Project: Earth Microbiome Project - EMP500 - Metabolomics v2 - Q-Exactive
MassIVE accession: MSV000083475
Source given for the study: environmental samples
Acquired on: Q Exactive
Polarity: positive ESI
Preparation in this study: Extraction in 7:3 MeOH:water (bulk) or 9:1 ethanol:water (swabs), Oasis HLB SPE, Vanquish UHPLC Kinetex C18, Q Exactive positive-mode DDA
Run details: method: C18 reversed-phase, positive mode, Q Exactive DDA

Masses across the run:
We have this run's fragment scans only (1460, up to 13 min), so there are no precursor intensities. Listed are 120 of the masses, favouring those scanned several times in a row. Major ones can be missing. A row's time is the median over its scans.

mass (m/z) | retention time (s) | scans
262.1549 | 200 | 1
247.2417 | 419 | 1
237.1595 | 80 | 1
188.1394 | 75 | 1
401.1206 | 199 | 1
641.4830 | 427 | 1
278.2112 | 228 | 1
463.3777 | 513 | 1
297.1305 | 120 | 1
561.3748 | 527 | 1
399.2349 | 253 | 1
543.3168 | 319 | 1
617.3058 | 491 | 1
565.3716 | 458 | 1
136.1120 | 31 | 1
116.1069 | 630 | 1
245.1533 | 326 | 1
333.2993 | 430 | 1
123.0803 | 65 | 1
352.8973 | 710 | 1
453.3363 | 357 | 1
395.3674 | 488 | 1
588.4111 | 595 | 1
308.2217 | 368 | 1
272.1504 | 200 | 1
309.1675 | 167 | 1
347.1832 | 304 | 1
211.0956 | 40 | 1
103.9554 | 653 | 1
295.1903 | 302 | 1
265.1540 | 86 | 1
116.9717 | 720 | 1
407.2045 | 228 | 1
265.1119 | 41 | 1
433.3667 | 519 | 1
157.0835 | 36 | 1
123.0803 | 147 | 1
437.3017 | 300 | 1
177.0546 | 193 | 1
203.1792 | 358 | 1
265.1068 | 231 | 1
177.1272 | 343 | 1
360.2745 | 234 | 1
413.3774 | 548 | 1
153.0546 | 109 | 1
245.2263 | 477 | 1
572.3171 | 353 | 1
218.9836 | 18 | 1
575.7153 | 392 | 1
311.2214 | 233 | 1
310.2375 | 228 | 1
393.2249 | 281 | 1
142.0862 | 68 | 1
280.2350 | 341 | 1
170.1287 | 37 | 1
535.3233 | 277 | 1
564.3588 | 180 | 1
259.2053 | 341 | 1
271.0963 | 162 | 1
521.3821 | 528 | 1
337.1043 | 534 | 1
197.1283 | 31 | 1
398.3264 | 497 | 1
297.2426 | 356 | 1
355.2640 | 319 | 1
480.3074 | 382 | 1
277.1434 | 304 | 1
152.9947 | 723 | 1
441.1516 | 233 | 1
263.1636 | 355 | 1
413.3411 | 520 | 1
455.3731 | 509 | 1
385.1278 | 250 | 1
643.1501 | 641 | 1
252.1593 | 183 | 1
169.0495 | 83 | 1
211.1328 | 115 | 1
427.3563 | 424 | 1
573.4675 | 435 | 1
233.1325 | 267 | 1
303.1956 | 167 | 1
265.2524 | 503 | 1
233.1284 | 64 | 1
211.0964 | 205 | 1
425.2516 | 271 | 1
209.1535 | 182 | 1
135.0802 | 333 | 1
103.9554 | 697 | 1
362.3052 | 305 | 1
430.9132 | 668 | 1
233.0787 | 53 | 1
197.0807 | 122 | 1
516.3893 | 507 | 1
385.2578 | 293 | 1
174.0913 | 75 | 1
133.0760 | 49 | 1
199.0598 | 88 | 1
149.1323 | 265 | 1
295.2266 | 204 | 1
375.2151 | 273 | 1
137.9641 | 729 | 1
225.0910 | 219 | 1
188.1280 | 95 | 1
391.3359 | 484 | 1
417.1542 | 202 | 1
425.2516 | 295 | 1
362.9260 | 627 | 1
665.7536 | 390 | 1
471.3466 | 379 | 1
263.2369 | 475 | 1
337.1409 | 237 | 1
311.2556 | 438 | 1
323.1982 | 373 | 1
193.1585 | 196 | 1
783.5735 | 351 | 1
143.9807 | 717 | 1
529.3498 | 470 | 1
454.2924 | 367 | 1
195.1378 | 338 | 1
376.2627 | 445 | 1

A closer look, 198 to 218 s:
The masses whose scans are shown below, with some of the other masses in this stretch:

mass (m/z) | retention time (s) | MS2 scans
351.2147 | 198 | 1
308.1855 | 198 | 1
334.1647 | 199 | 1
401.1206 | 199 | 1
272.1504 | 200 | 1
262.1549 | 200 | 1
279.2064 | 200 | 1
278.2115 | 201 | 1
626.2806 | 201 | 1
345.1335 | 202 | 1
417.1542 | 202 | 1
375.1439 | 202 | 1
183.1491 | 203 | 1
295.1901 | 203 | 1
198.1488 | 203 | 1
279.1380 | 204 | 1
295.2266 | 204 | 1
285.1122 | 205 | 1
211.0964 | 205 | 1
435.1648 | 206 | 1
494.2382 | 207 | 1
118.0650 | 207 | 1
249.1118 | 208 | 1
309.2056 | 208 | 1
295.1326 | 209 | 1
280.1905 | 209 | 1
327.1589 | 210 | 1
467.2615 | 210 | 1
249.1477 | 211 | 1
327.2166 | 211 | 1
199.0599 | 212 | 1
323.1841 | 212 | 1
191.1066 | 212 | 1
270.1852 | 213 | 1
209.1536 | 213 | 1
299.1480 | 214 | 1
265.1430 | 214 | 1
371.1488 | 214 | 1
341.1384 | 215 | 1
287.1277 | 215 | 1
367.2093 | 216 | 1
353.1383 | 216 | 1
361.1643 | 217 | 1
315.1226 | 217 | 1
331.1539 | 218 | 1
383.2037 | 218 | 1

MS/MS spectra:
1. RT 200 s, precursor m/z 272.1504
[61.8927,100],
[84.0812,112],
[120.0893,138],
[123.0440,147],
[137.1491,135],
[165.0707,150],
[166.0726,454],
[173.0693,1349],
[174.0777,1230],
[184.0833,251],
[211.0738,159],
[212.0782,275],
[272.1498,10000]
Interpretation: Likely 1,N6-4-Oxo-(2E)-nonenal-adenine, CCCCCC(=O)Cc1cnc2c3[nH]cnc3ncn12 (C14H17N5O, [M+H]+). A better scan would help confirm this. Confidence 0.73.
Structure candidates for C14H17N5O [M+H]+, most likely first: 0.73 1,N6-4-Oxo-(2E)-nonenal-adenine, CCCCCC(=O)Cc1cnc2c3[nH]cnc3ncn12; 0.27 not listed
Fragment ions: 272.1498: precursor; 211.0738: C12H9N3O+•; 174.0777: C8H8N5+ from *Cc1cnc2c3[nH]cnc3ncn12; 173.0693: C8H7N5+•; 166.0726: C6H8N5O+ (C8H10 lost); 84.0812: C5H10N+ (C9H8N4O lost)

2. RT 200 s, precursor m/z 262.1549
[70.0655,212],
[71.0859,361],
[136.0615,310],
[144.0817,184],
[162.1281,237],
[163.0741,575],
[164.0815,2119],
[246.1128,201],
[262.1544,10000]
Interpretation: Best ion formula, uncertain: C14H20N3O2+. Confidence 0.86.
Fragment ions: 262.1544: precursor; 164.0815: C8H10N3O+ (C6H10O lost); 163.0741: C8H9N3O+•; 162.1281: C11H16N+ (C3H4N2O2 lost); 71.0859: C5H11+ (C9H9N3O2 lost); 70.0655: C4H8N+ (C10H12N2O2 lost)

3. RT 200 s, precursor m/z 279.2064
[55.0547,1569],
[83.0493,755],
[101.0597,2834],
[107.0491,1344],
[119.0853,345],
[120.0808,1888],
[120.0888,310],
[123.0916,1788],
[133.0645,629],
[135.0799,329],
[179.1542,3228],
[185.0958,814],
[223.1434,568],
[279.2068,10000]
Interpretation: Best ion formula, uncertain: C16H27N2O2+. Confidence 0.84.
Fragment ions: 279.2068: precursor; 223.1434: C12H19N2O2+ (C4H8 lost); 179.1542: C11H19N2+ (C5H8O2 lost); 135.0799: C9H11O+ (C7H16N2O lost); 133.0645: C9H9O+ (C7H18N2O lost); 123.0916: C7H11N2+ (C9H16O2 lost); 120.0808: C8H10N+ (C8H17NO2 lost); 119.0853: C9H11+ (C7H16N2O2 lost); 107.0491: C7H7O+ (C9H20N2O lost); 101.0597: C5H9O2+ (C11H18N2 lost); 83.0493: C5H7O+ (C11H20N2O lost); 55.0547: C4H7+

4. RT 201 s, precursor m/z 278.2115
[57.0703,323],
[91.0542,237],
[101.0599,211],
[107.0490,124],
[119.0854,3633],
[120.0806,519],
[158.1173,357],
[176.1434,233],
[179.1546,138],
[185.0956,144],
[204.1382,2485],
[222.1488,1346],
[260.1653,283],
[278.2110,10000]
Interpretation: Likely formula C17H27NO2 ([M+H]+, ion C17H28NO2+). Confidence 0.85.
Fragment ions: 278.2110: precursor; 222.1488: C13H20NO2+ (C4H8 lost); 204.1382: C13H18NO+ (C4H10O lost); 176.1434: C12H18N+ (C5H10O2 lost); 158.1173: C8H16NO2+ (C9H12 lost); 120.0806: C8H10N+ (C9H18O2 lost); 119.0854: C9H11+ (C8H17NO2 lost); 101.0599: C5H9O2+ (C12H19N lost); 91.0542: C7H7+ (C10H21NO2 lost); 57.0703: C4H9+

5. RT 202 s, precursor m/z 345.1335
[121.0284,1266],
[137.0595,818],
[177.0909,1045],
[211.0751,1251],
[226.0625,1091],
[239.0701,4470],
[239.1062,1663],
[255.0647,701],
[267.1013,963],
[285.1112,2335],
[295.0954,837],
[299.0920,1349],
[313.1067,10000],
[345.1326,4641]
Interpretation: Composition C19H21O6+; not identified further. Confidence 1.00.
Fragment ions: 345.1326: precursor; 313.1067: C18H17O5+ (CH4O lost); 299.0920: C17H15O5+ (C2H6O lost); 295.0954: C18H15O4+; 285.1112: C17H17O4+ (C2H4O2 lost); 267.1013: C17H15O3+ (C2H6O3 lost); 255.0647: C15H11O4+ (C4H10O2 lost); 239.1062: C16H15O2+ (C3H6O4 lost); 239.0701: C15H11O3+ (C4H10O3 lost); 226.0625: C14H10O3+•; 211.0751: C14H11O2+ (C5H10O4 lost); 177.0909: C11H13O2+ (C8H8O4 lost); 137.0595: C8H9O2+; 121.0284: C7H5O2+

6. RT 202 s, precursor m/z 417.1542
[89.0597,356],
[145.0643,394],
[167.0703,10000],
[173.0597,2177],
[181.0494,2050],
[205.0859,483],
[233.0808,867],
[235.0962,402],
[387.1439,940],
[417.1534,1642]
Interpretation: Composition C22H25O8+; not identified further. Confidence 0.99. Class: Furanoid lignans.
Fragment ions: 417.1534: precursor; 387.1439: C21H23O7+ (CH2O lost); 235.0962: C13H15O4+ (C9H10O4 lost); 233.0808: C13H13O4+ (C9H12O4 lost); 205.0859: C12H13O3+; 181.0494: C9H9O4+; 173.0597: C11H9O2+; 167.0703: C9H11O3+

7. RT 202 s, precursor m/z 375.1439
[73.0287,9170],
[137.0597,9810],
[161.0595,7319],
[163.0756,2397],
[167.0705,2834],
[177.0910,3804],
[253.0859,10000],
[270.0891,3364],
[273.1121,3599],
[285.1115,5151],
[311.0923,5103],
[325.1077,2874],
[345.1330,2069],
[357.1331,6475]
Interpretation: Composition C20H23O7+; not identified further. Confidence 0.99.
Fragment ions: 357.1331: C20H21O6+ (H2O lost); 345.1330: C19H21O6+ (CH2O lost); 325.1077: C19H17O5+; 285.1115: C17H17O4+ (C3H6O3 lost); 273.1121: C16H17O4+ (C4H6O3 lost); 270.0891: C16H14O4+•; 253.0859: C16H13O3+ (C4H10O4 lost); 177.0910: C11H13O2+ (C9H10O5 lost); 167.0705: C9H11O3+; 163.0756: C10H11O2+; 161.0595: C10H9O2+; 137.0597: C8H9O2+; 73.0287: C3H5O2+

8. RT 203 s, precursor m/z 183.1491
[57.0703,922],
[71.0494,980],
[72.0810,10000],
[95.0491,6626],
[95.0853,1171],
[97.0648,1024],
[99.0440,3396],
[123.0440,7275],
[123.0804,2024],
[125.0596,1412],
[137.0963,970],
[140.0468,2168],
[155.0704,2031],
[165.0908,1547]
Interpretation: Likely formula C10H18N2O ([M+H]+, ion C10H19N2O+). Confidence 0.96.
Fragment ions: 137.0963: C9H13O+ (CH6N2 lost); 123.0804: C8H11O+ (C2H8N2 lost); 97.0648: C6H9O+ (C4H10N2 lost); 95.0853: C7H11+ (C3H8N2O lost); 95.0491: C6H7O+ (C4H12N2 lost); 72.0810: C4H10N+ (C6H9NO lost); 71.0494: C4H7O+ (C6H12N2 lost); 57.0703: C4H9+ (C6H10N2O lost)

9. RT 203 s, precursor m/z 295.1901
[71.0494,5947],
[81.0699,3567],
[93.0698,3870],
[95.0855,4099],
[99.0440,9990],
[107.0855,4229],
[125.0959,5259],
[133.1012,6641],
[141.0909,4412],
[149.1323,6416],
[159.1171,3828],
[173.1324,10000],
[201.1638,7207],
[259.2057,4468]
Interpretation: Likely formula C17H26O4 ([M+H]+, ion C17H27O4+). Confidence 0.81.
Fragment ions: 201.1638: C15H21+ (C2H6O4 lost); 173.1324: C13H17+ (C4H10O4 lost); 159.1171: C12H15+ (C5H12O4 lost); 149.1323: C11H17+ (C6H10O4 lost); 141.0909: C8H13O2+ (C9H14O2 lost); 133.1012: C10H13+ (C7H14O4 lost); 125.0959: C8H13O+ (C9H14O3 lost); 107.0855: C8H11+ (C9H16O4 lost); 99.0440: C5H7O2+ (C12H20O2 lost); 95.0855: C7H11+; 93.0698: C7H9+; 81.0699: C6H9+; 71.0494: C4H7O+

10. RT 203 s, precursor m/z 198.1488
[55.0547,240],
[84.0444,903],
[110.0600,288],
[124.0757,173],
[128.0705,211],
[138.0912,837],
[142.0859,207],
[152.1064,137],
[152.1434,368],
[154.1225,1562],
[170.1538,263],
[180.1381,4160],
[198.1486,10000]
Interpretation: Composition C11H20NO2+; not identified further. Confidence 1.00.
Fragment ions: 198.1486: precursor; 180.1381: C11H18NO+ (H2O lost); 170.1538: C10H20NO+ (CO lost); 154.1225: C9H16NO+ (C2H4O lost); 152.1434: C10H18N+ (CH2O2 lost); 142.0859: C7H12NO2+ (C4H8 lost); 138.0912: C8H12NO+ (C3H8O lost); 128.0705: C6H10NO2+ (C5H10 lost); 124.0757: C7H10NO+ (C4H10O lost); 110.0600: C6H8NO+ (C5H12O lost); 84.0444: C4H6NO+ (C7H14O lost); 55.0547: C4H7+ (C7H13NO2 lost)

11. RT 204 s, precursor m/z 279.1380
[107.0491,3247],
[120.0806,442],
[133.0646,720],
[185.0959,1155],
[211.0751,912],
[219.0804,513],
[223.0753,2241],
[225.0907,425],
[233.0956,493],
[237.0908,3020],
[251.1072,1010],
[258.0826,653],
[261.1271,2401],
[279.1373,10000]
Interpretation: Formula only (level 4): ion C19H19O2+; adduct uncertain.
Fragment ions: 279.1373: precursor; 261.1271: C19H17O+ (H2O lost); 251.1072: C17H15O2+ (C2H4 lost); 237.0908: C16H13O2+ (C3H6 lost); 233.0956: C17H13O+ (C2H6O lost); 225.0907: C15H13O2+ (C4H6 lost); 223.0753: C15H11O2+ (C4H8 lost); 219.0804: C16H11O+ (C3H8O lost); 211.0751: C14H11O2+ (C5H8 lost); 185.0959: C13H13O+ (C6H6O lost); 133.0646: C9H9O+ (C10H10O lost); 107.0491: C7H7O+ (C12H12O lost)

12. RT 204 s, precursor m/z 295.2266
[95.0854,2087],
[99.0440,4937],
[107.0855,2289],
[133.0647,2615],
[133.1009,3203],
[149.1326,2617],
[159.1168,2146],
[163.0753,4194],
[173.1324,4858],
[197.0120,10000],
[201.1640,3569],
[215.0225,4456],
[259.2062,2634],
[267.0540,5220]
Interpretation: Likely formula C18H30O3 ([M+H]+, ion C18H31O3+). Confidence 0.90.
Fragment ions: 259.2062: C18H27O+ (2 H2O lost); 201.1640: C15H21+; 159.1168: C12H15+; 149.1326: C11H17+ (C7H14O3 lost); 133.1009: C10H13+ (C8H18O3 lost); 133.0647: C9H9O+; 107.0855: C8H11+ (C10H20O3 lost); 99.0440: C5H7O2+ (C13H24O lost); 95.0854: C7H11+

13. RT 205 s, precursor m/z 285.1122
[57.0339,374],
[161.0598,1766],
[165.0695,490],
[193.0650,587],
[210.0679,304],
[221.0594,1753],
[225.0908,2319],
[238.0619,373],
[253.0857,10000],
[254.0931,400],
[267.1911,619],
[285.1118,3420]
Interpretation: Composition C17H17O4+; not identified further. Confidence 1.00.
Fragment ions: 285.1118: precursor; 253.0857: C16H13O3+ (CH4O lost); 225.0908: C15H13O2+ (C2H4O2 lost); 221.0594: C15H9O2+; 193.0650: C14H9O+ (C3H8O3 lost); 165.0695: C13H9+ (C4H8O4 lost); 161.0598: C10H9O2+ (C7H8O2 lost)

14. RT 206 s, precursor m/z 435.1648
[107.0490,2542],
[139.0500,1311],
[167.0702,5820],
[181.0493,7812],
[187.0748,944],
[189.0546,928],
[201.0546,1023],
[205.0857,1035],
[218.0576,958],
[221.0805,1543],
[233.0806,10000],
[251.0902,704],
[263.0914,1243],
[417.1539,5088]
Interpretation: Likely formula C22H26O9 ([M+H]+, ion C22H27O9+). Confidence 0.99.
Structure candidates for C22H26O9 [M+H]+, most likely first: 0.45 Ciwujiatone, COc1cc(C(=O)C2COC(c3cc(OC)c(O)c(OC)c3)C2CO)cc(OC)c1O; 0.03 COc1cc(C2OCC3C2COC3(O)c2cc(OC)c(O)c(OC)c2)cc(OC)c1O (in silico); 0.52 not listed
Fragment ions: 417.1539: C22H25O8+ (H2O lost); 263.0914: C14H15O5+ (C8H12O4 lost); 233.0806: C13H13O4+; 221.0805: C12H13O4+; 205.0857: C12H13O3+; 201.0546: C12H9O3+; 189.0546: C11H9O3+; 187.0748: C12H11O2+; 181.0493: C9H9O4+; 167.0702: C9H11O3+; 107.0490: C7H7O+

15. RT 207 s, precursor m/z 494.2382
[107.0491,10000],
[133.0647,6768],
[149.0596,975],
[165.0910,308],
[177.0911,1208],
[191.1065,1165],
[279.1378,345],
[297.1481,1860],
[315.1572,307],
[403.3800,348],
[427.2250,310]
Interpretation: Level 2: 1,7-bis(4-hydroxyphenyl)-5-[(2R,3R,4S,5S,6R)-3,4,5-trihydroxy-6-(hydroxymethyl)oxan-2-yl]oxyheptan-3-one | C25H32O9 | [M+NH4]+ | O=C(CCc1ccc(O)cc1)CC(CCc1ccc(O)cc1)OC1OC(CO)C(O)C(O)C1O No standard was run, so an isomer is possible.
Fragment ions: 297.1481: C19H21O3+ (C6H15NO6 lost); 191.1065: C12H15O2+; 177.0911: C11H13O2+; 165.0910: C10H13O2+; 149.0596: C9H9O2+; 133.0647: C9H9O+; 107.0491: C7H7O+

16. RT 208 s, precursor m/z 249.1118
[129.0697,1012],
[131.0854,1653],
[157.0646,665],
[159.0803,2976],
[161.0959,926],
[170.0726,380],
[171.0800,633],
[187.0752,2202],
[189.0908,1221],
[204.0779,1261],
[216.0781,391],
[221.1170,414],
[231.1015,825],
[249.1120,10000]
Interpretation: Composition C14H17O4+; not identified further. Confidence 1.00.
Fragment ions: 249.1120: precursor; 231.1015: C14H15O3+ (H2O lost); 221.1170: C13H17O3+ (CO lost); 216.0781: C13H12O3+•; 204.0779: C12H12O3+•; 189.0908: C12H13O2+ (C2H4O2 lost); 187.0752: C12H11O2+ (C2H6O2 lost); 171.0800: C12H11O+ (C2H6O3 lost); 170.0726: C12H10O+•; 161.0959: C11H13O+ (C3H4O3 lost); 159.0803: C11H11O+ (C3H6O3 lost); 157.0646: C11H9O+ (C3H8O3 lost); 131.0854: C10H11+ (C4H6O4 lost); 129.0697: C10H9+ (C4H8O4 lost)

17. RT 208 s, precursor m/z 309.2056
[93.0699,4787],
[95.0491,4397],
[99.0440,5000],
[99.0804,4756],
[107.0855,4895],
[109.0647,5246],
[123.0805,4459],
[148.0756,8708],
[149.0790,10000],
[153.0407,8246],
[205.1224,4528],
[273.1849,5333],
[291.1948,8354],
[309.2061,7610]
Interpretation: Best ion formula, uncertain: C18H29O4+. Confidence 0.73.
Fragment ions: 309.2061: precursor; 291.1948: C18H27O3+ (H2O lost); 273.1849: C18H25O2+ (2 H2O lost); 205.1224: C13H17O2+ (C5H12O2 lost); 123.0805: C8H11O+ (C10H18O3 lost); 109.0647: C7H9O+; 107.0855: C8H11+; 99.0804: C6H11O+; 99.0440: C5H7O2+; 95.0491: C6H7O+; 93.0699: C7H9+

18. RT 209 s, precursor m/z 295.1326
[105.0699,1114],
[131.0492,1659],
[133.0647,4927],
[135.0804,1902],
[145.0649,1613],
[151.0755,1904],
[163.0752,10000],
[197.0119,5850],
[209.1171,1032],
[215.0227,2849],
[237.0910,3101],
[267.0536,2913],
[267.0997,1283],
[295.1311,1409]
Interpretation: Composition C19H19O3+; not identified further. Confidence 0.99.
Fragment ions: 295.1311: precursor; 237.0910: C16H13O2+ (C3H6O lost); 163.0752: C10H11O2+ (C9H8O lost); 151.0755: C9H11O2+ (C10H8O lost); 145.0649: C10H9O+ (C9H10O2 lost); 135.0804: C9H11O+ (C10H8O2 lost); 133.0647: C9H9O+ (C10H10O2 lost); 131.0492: C9H7O+ (C10H12O2 lost); 105.0699: C8H9+ (C11H10O3 lost)

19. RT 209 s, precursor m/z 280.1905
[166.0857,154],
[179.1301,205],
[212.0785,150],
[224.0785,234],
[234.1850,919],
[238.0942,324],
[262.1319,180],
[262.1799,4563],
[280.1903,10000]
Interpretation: Likely formula C16H25NO3 ([M+H]+, ion C16H26NO3+). Confidence 0.95.
Fragment ions: 280.1903: precursor; 262.1799: C16H24NO2+ (H2O lost); 234.1850: C15H24NO+ (CH2O2 lost)

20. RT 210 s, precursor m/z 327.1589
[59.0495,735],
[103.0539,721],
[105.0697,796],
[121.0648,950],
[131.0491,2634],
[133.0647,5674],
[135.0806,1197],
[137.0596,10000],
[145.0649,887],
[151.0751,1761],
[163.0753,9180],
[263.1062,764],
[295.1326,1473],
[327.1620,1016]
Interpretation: Composition C20H23O4+; not identified further. Confidence 1.00.
Fragment ions: 327.1620: precursor; 295.1326: C19H19O3+ (CH4O lost); 263.1062: C18H15O2+; 163.0753: C10H11O2+ (C10H12O2 lost); 151.0751: C9H11O2+ (C11H12O2 lost); 145.0649: C10H9O+ (C10H14O3 lost); 137.0596: C8H9O2+ (C12H14O2 lost); 135.0806: C9H11O+ (C11H12O3 lost); 133.0647: C9H9O+ (C11H14O3 lost); 131.0491: C9H7O+ (C11H16O3 lost); 121.0648: C8H9O+; 105.0697: C8H9+; 103.0539: C8H7+; 59.0495: C3H7O+

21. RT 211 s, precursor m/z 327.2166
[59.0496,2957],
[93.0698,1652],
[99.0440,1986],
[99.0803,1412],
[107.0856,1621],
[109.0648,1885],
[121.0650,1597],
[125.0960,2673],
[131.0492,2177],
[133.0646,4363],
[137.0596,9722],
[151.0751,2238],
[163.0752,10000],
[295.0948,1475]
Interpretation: Likely formula C18H30O5 ([M+H]+, ion C18H31O5+). Confidence 0.90.
Structure candidates for C18H30O5 [M+H]+, most likely first: 0.09 11-(4-hydroxy-3-methoxyphenyl)undecane-1,7,9-triol, COc1cc(CCC(O)CC(O)CCCCCCO)ccc1O; 0.04 CCCCCCC(O)C(O)C(O)CCc1ccc(O)c(OC)c1 (in silico); 0.87 not listed
Fragment ions: 163.0752: C10H11O2+; 151.0751: C9H11O2+ (C9H20O3 lost); 137.0596: C8H9O2+ (C10H22O3 lost); 133.0646: C9H9O+; 131.0492: C9H7O+; 125.0960: C8H13O+; 121.0650: C8H9O+; 109.0648: C7H9O+; 107.0856: C8H11+; 99.0803: C6H11O+; 99.0440: C5H7O2+; 93.0698: C7H9+; 59.0496: C3H7O+

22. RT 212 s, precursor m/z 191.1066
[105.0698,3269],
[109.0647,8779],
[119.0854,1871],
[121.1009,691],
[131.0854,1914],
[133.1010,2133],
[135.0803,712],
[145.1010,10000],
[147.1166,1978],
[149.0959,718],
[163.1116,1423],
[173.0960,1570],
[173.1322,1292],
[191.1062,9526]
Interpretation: Composition C12H15O2+; not identified further. Confidence 1.00.
Fragment ions: 191.1062: precursor; 173.0960: C12H13O+ (H2O lost); 163.1116: C11H15O+ (CO lost); 149.0959: C10H13O+ (C2H2O lost); 147.1166: C11H15+ (CO2 lost); 145.1010: C11H13+ (CH2O2 lost); 135.0803: C9H11O+ (C3H4O lost); 133.1010: C10H13+ (C2H2O2 lost); 131.0854: C10H11+ (C2H4O2 lost); 121.1009: C9H13+ (C3H2O2 lost); 119.0854: C9H11+ (C3H4O2 lost); 109.0647: C7H9O+ (C5H6O lost); 105.0698: C8H9+ (C4H6O2 lost)

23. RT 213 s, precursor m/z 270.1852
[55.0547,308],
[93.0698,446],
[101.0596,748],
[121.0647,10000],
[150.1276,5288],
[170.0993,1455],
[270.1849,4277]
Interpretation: Likely formula C18H23NO ([M+H]+, ion C18H24NO+). Confidence 0.84.
Structure candidates for C18H23NO [M+H]+, most likely first: 0.43 4-[2-(4-phenylbutylamino)ethyl]phenol, Oc1ccc(CCNCCCCc2ccccc2)cc1; 0.57 not listed
Fragment ions: 270.1849: precursor; 150.1276: C10H16N+ (C8H8O lost); 121.0647: C8H9O+ (C10H15N lost); 93.0698: C7H9+ (C11H15NO lost)

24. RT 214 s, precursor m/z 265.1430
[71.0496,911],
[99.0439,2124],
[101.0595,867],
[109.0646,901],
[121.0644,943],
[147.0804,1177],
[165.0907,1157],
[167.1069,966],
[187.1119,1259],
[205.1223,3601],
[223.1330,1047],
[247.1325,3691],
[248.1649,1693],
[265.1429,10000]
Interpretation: Composition C15H21O4+; not identified further. Confidence 1.00.
Fragment ions: 265.1429: precursor; 247.1325: C15H19O3+ (H2O lost); 223.1330: C13H19O3+ (C2H2O lost); 205.1223: C13H17O2+ (C2H4O2 lost); 187.1119: C13H15O+ (C2H6O3 lost); 167.1069: C10H15O2+ (C5H6O2 lost); 165.0907: C10H13O2+ (C5H8O2 lost); 147.0804: C10H11O+ (C5H10O3 lost); 121.0644: C8H9O+ (C7H12O3 lost); 109.0646: C7H9O+ (C8H12O3 lost); 101.0595: C5H9O2+ (C10H12O2 lost); 99.0439: C5H7O2+ (C10H14O2 lost); 71.0496: C4H7O+ (C11H14O3 lost)

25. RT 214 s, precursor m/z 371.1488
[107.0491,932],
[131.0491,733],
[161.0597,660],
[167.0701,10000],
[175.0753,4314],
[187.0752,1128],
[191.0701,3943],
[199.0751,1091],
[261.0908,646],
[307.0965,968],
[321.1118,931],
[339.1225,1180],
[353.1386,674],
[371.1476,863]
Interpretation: Best ion formula, uncertain: C21H23O6+. Confidence 0.81.
Fragment ions: 371.1476: precursor; 353.1386: C21H21O5+ (H2O lost); 339.1225: C20H19O5+ (CH4O lost); 321.1118: C20H17O4+; 307.0965: C19H15O4+; 261.0908: C18H13O2+; 199.0751: C13H11O2+ (C8H12O4 lost); 191.0701: C11H11O3+ (C10H12O3 lost); 187.0752: C12H11O2+ (C9H12O4 lost); 175.0753: C11H11O2+ (C10H12O4 lost); 167.0701: C9H11O3+; 161.0597: C10H9O2+; 131.0491: C9H7O+; 107.0491: C7H7O+

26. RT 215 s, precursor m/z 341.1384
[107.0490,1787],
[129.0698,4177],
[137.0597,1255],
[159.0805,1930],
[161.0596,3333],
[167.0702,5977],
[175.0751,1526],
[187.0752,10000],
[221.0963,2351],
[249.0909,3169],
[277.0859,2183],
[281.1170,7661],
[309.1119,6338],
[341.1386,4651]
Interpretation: Composition C20H21O5+; not identified further. Confidence 0.98.
Fragment ions: 341.1386: precursor; 309.1119: C19H17O4+ (CH4O lost); 281.1170: C18H17O3+ (C2H4O2 lost); 277.0859: C18H13O3+; 249.0909: C17H13O2+ (C3H8O3 lost); 221.0963: C16H13O+ (C4H8O4 lost); 187.0752: C12H11O2+ (C8H10O3 lost); 175.0751: C11H11O2+ (C9H10O3 lost); 167.0702: C9H11O3+ (C11H10O2 lost); 161.0596: C10H9O2+ (C10H12O3 lost); 159.0805: C11H11O+ (C9H10O4 lost); 137.0597: C8H9O2+; 129.0698: C10H9+; 107.0490: C7H7O+

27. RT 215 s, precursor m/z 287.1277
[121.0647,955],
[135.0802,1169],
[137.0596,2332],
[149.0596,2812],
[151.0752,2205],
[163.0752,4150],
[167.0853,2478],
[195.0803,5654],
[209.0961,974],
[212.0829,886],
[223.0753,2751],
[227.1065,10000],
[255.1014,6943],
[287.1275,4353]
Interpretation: Composition C17H19O4+; not identified further. Confidence 1.00. Class: Stilbenes.
Fragment ions: 287.1275: precursor; 255.1014: C16H15O3+ (CH4O lost); 227.1065: C15H15O2+ (C2H4O2 lost); 223.0753: C15H11O2+; 209.0961: C15H13O+ (C2H6O3 lost); 195.0803: C14H11O+ (C3H8O3 lost); 167.0853: C13H11+ (C4H8O4 lost); 163.0752: C10H11O2+ (C7H8O2 lost); 151.0752: C9H11O2+ (C8H8O2 lost); 149.0596: C9H9O2+ (C8H10O2 lost); 137.0596: C8H9O2+ (C9H10O2 lost); 135.0802: C9H11O+ (C8H8O3 lost); 121.0647: C8H9O+ (C9H10O3 lost)

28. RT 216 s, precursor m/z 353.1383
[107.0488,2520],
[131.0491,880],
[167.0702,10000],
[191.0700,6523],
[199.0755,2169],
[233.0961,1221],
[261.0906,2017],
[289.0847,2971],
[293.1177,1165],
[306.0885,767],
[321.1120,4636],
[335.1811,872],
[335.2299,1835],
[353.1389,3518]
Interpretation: Composition C21H21O5+; not identified further. Confidence 1.00.
Fragment ions: 353.1389: precursor; 321.1120: C20H17O4+ (CH4O lost); 293.1177: C19H17O3+ (C2H4O2 lost); 289.0847: C19H13O3+; 261.0906: C18H13O2+ (C3H8O3 lost); 233.0961: C17H13O+ (C4H8O4 lost); 199.0755: C13H11O2+ (C8H10O3 lost); 191.0700: C11H11O3+ (C10H10O2 lost); 167.0702: C9H11O3+ (C12H10O2 lost); 131.0491: C9H7O+; 107.0488: C7H7O+

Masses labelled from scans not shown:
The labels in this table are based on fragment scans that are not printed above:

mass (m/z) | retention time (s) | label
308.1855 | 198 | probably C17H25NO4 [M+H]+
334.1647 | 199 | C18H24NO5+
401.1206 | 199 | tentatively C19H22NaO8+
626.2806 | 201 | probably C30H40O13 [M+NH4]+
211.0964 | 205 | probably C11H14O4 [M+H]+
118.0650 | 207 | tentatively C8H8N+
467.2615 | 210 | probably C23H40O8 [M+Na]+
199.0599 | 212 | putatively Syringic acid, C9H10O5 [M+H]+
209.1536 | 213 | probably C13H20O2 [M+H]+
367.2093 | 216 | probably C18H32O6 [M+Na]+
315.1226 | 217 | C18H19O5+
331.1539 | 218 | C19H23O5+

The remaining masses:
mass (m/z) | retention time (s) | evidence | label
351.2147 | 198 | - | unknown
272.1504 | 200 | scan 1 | likely 1,N6-4-Oxo-(2E)-nonenal-adenine, C14H17N5O [M+H]+
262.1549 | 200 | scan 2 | tentatively C14H20N3O2+
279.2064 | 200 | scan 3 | tentatively C16H27N2O2+
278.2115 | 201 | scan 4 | probably C17H27NO2 [M+H]+
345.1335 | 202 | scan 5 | C19H21O6+
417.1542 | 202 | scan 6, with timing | probably [M+H-H2O]+ of the molecule that gives 435.1648 (C22H26O9)
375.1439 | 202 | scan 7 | C20H23O7+
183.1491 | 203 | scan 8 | probably C10H18N2O [M+H]+
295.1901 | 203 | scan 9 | probably C17H26O4 [M+H]+
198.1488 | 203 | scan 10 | C11H20NO2+
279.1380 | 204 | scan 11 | C19H19O2+
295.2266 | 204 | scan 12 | probably C18H30O3 [M+H]+
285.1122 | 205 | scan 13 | C17H17O4+
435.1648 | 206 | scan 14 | probably C22H26O9 [M+H]+
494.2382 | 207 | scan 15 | putatively 1,7-bis(4-hydroxyphenyl)-5-[(2R,3R,4S,5S,6R)-3,4,5-trihydroxy-6-(hydroxymethyl)oxan-2-yl]oxyheptan-3-one or an isomer, C25H32O9 [M+NH4]+
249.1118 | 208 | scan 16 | C14H17O4+
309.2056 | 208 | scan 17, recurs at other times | tentatively C18H29O4+ (perhaps background, or a peak's tail)
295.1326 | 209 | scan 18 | C19H19O3+
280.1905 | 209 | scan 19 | probably C16H25NO3 [M+H]+
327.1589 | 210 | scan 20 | C20H23O4+
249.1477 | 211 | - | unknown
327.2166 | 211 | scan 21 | probably C18H30O5 [M+H]+
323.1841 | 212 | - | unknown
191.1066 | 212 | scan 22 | C12H15O2+
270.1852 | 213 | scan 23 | probably C18H23NO [M+H]+
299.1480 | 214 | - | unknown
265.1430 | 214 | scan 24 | C15H21O4+
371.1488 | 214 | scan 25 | tentatively C21H23O6+
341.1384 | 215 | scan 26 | C20H21O5+
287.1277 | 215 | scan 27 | C17H19O4+
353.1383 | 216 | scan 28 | C21H21O5+
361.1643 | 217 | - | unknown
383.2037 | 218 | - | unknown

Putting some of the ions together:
- At 206 s, 2 masses probably come from one molecule, C22H26O9: 435.1648 [M+H]+ and 417.1542 [M+H-H2O]+.